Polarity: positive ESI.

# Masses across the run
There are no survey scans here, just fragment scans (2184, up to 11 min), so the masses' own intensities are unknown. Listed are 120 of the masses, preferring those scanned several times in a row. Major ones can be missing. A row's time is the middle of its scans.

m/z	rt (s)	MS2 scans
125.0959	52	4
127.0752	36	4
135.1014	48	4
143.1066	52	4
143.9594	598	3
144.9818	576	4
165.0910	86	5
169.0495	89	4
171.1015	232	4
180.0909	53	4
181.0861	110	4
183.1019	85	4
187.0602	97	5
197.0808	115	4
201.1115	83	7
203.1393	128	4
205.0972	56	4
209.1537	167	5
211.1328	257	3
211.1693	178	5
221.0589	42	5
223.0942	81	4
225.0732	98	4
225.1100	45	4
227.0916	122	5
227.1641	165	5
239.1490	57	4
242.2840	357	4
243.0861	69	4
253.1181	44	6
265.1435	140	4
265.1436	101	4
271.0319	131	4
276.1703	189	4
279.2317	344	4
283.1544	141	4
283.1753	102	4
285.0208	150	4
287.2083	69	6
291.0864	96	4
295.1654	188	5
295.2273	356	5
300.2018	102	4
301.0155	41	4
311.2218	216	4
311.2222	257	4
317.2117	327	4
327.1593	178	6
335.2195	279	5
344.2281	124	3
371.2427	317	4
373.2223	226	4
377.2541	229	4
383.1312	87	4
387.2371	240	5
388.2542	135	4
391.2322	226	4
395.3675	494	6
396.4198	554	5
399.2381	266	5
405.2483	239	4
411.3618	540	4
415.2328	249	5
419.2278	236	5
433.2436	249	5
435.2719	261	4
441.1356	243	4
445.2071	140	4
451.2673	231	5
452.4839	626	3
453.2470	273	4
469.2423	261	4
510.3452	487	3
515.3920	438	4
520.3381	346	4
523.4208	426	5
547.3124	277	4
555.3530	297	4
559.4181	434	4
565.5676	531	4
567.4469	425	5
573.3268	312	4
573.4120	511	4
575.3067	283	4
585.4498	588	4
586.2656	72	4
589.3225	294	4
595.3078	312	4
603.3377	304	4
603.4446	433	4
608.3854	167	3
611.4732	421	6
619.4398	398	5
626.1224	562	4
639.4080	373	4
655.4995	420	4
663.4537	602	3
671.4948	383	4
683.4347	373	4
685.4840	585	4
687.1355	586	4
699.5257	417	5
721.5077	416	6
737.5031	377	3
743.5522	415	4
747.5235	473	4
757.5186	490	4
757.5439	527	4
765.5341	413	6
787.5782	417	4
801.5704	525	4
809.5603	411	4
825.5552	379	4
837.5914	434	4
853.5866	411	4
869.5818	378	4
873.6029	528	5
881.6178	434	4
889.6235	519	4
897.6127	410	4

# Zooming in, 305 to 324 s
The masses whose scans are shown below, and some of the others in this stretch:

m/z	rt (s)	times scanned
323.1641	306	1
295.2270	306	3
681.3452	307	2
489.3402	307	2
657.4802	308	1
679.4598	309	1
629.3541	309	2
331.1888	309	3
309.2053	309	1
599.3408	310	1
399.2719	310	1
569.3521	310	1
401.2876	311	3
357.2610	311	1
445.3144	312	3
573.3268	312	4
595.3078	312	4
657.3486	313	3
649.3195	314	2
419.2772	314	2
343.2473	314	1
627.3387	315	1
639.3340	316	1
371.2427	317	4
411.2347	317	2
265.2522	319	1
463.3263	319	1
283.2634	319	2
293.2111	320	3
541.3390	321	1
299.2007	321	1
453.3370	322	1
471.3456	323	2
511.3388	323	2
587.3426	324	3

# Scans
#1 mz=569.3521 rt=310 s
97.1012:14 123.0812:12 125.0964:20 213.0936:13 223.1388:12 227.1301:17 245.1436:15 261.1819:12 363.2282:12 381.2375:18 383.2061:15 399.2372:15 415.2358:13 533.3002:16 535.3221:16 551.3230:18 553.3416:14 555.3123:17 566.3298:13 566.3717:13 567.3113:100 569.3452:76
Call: By mass alone: 97.1012 C7H13+.

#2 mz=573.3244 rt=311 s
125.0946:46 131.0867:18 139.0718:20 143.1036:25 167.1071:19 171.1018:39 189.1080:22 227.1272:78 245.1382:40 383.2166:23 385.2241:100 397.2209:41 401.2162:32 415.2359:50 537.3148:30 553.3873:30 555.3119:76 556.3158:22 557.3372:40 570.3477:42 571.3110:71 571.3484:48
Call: By mass alone: 171.1018 C9H15O3+.

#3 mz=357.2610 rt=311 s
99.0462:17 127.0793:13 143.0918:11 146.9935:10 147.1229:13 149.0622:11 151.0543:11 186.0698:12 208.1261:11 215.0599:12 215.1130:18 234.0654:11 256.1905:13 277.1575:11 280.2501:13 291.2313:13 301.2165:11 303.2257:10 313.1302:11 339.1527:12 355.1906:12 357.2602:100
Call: Tentative composition C18H38NaO5+. This ion alone may not settle the call.

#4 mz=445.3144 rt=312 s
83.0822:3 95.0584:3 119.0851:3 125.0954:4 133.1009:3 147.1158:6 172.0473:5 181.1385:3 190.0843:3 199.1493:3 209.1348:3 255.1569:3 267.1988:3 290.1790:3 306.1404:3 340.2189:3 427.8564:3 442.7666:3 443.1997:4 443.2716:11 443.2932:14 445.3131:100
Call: By mass alone: 133.1009 C10H13+, 119.0851 C9H11+.

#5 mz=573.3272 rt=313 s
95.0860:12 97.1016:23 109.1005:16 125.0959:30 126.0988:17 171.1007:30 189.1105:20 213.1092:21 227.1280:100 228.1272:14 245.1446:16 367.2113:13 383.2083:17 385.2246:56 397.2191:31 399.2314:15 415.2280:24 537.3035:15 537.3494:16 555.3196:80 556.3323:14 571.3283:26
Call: Tentative composition C30H45N4O7+. A better scan would help confirm this. Confidence 0.74.
Annotated peaks: 399.2314 C28H31O2+; 397.2191 C19H31N3O6+•; 385.2246 C23H31NO4+•; 171.1007 C9H15O3+; 125.0959 C8H13O+; 109.1005 C8H13+; 97.1016 C7H13+; 95.0860 C7H11+

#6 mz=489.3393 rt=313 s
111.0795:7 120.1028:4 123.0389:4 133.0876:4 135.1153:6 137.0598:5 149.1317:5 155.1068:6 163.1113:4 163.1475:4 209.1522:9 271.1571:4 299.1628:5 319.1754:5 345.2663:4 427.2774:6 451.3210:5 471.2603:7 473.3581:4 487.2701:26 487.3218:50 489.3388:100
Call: By mass alone: 163.1475 C12H19+, 163.1113 C11H15O+, 155.1068 C9H15O2+, 137.0598 C8H9O2+.

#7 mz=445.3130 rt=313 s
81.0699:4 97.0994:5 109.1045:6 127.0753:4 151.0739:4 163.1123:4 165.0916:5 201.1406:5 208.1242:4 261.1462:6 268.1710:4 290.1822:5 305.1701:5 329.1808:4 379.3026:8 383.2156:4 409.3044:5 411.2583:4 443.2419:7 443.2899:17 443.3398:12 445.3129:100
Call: By mass alone: 127.0753 C7H11O2+, 81.0699 C6H9+.

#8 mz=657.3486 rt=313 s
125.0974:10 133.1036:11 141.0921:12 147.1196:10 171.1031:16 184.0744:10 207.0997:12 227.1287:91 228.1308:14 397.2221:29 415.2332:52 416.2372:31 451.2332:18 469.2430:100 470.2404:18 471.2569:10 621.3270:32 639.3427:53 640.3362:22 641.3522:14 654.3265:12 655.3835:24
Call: Neutral losses: 2 H2O to 621.3270.

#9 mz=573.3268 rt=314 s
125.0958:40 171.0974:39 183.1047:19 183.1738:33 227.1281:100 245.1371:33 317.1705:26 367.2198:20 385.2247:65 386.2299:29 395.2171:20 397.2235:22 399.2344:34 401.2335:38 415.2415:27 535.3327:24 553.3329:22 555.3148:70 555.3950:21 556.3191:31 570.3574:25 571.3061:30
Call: Tentative composition C30H45N4O7+. A better scan would help confirm this. Confidence 0.73.
Annotated peaks: 401.2335 C27H31NO2+•; 397.2235 C22H29N4O3+; 395.2171 C20H31N2O6+; 385.2247 C23H31NO4+•; 317.1705 C14H25N2O6+; 245.1371 C12H21O5+; 183.1738 C12H23O+; 183.1047 C13H13N+•; 125.0958 C8H13O+

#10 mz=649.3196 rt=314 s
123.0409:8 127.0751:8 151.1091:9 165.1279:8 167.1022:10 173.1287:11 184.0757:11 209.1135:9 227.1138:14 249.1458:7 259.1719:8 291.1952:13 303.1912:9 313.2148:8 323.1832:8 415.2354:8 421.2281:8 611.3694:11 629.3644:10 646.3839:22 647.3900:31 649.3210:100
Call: By mass alone: 173.1287 C8H17N2O2+, 127.0751 C7H11O2+.

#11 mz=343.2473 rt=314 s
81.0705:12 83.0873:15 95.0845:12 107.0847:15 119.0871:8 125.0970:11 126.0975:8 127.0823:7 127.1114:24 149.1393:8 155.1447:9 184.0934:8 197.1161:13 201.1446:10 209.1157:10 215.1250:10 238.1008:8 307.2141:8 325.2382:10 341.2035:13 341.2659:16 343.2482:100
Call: By mass alone: 149.1393 C5H17N4O+, 127.1114 C8H15O+.

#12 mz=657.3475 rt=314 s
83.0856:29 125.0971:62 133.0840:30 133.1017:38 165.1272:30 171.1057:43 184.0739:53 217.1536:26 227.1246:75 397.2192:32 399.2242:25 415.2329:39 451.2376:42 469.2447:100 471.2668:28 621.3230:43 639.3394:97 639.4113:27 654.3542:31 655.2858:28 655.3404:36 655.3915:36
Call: By mass alone: 165.1272 C11H17O+, 83.0856 C6H11+.

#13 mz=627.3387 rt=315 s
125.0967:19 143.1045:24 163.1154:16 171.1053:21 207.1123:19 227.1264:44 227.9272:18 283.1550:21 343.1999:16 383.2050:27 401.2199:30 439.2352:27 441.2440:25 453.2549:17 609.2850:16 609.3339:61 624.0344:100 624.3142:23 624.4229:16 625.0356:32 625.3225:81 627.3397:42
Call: No annotation.

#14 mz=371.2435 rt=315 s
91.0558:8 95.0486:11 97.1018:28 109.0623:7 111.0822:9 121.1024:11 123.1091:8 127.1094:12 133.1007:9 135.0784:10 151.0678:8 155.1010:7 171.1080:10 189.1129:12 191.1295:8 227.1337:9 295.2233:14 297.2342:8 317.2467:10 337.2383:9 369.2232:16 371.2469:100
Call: By mass alone: 133.1007 C10H13+, 95.0486 C6H7O+.

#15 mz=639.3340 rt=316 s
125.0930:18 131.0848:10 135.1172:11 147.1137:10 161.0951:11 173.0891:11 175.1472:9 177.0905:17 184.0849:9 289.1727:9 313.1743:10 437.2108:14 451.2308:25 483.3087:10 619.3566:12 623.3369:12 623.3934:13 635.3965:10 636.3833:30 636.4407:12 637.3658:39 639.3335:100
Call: Tentative composition C31H52NaO12+. A better scan would help confirm this.

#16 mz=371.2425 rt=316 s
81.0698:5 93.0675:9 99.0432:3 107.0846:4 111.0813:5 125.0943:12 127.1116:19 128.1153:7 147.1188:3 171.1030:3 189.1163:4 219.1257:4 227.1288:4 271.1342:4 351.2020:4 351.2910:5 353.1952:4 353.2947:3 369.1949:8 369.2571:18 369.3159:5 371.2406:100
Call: Tentative composition C20H35O6+.

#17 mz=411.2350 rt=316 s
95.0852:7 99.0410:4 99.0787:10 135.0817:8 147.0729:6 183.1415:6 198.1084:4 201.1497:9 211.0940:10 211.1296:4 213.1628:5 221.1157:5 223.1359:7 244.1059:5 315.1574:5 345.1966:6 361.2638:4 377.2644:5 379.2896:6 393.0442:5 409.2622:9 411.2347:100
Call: Composition C20H36NaO7+; not identified further. This ion alone may not settle the call.

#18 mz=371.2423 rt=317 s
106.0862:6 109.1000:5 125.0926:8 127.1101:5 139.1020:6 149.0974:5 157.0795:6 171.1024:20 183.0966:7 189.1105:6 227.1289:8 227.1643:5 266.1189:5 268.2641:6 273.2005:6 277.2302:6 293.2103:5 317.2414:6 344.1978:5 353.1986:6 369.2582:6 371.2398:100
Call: By mass alone: 106.0862 C4H12NO2+.

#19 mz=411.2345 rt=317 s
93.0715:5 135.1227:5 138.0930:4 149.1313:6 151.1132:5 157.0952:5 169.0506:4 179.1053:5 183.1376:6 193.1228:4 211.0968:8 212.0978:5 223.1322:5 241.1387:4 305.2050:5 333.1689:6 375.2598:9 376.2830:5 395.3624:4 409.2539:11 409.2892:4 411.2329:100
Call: Tentative composition C20H36NaO7+. This ion alone may not settle the call.

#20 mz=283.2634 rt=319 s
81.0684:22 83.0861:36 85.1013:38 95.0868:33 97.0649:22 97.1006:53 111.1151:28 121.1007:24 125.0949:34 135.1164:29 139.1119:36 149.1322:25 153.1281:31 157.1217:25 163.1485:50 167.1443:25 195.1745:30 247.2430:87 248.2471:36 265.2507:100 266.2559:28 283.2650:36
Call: Composition C18H35O2+; not identified further. A better scan would help confirm this.

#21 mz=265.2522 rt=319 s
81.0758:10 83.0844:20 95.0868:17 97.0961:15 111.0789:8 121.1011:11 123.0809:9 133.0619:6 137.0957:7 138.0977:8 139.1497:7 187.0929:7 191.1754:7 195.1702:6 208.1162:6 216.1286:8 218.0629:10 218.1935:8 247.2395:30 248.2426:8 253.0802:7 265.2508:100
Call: Tentative composition C18H33O+.

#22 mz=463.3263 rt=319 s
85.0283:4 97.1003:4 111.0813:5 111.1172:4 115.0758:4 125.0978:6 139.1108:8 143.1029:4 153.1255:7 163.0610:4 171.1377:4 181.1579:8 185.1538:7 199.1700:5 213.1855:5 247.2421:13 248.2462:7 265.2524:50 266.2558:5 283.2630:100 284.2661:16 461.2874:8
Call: C24H47O8+; most likely C24H46O8 as [M+H]+. No structure assigned. Confidence 0.98.
Annotated peaks: 283.2630 C18H35O2+; 265.2524 C18H33O+; 247.2421 C18H31+; 213.1855 C13H25O2+; 185.1538 C11H21O2+; 181.1579 C12H21O+; 139.1108 C9H15O+; 111.1172 C8H15+; 111.0813 C7H11O+; 85.0283 C4H5O2+

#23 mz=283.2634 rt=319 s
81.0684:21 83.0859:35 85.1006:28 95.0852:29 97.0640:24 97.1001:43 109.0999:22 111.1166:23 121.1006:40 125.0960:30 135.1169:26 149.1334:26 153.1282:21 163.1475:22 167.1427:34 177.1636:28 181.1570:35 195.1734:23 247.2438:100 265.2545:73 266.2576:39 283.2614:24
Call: Composition C18H35O2+; not identified further. A better scan would help confirm this.

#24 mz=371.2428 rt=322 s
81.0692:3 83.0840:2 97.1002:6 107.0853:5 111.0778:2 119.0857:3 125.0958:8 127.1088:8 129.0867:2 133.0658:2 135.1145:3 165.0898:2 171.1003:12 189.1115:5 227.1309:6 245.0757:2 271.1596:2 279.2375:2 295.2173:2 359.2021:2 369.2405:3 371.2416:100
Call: Tentative composition C20H35O6+.

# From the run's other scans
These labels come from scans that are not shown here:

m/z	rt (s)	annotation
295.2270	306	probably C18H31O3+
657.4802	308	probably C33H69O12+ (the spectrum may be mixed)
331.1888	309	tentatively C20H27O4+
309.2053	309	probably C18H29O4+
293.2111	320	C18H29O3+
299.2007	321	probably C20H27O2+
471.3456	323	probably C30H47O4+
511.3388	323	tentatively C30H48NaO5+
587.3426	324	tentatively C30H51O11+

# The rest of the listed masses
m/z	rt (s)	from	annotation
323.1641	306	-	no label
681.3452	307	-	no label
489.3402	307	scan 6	no label
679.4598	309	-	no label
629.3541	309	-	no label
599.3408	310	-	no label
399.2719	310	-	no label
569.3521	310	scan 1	no label
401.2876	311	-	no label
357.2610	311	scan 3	tentatively C18H38NaO5+
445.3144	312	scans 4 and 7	no label
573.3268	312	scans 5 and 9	tentatively C30H45N4O7+
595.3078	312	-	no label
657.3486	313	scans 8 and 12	no label
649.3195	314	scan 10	no label
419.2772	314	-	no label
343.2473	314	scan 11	no label
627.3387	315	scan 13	no label
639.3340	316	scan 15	tentatively C31H52NaO12+
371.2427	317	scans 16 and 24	tentatively C20H35O6+
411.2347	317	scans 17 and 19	probably C20H36NaO7+
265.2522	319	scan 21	tentatively C18H33O+
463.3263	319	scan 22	probably C24H46O8 [M+H]+
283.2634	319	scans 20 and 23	probably C18H35O2+
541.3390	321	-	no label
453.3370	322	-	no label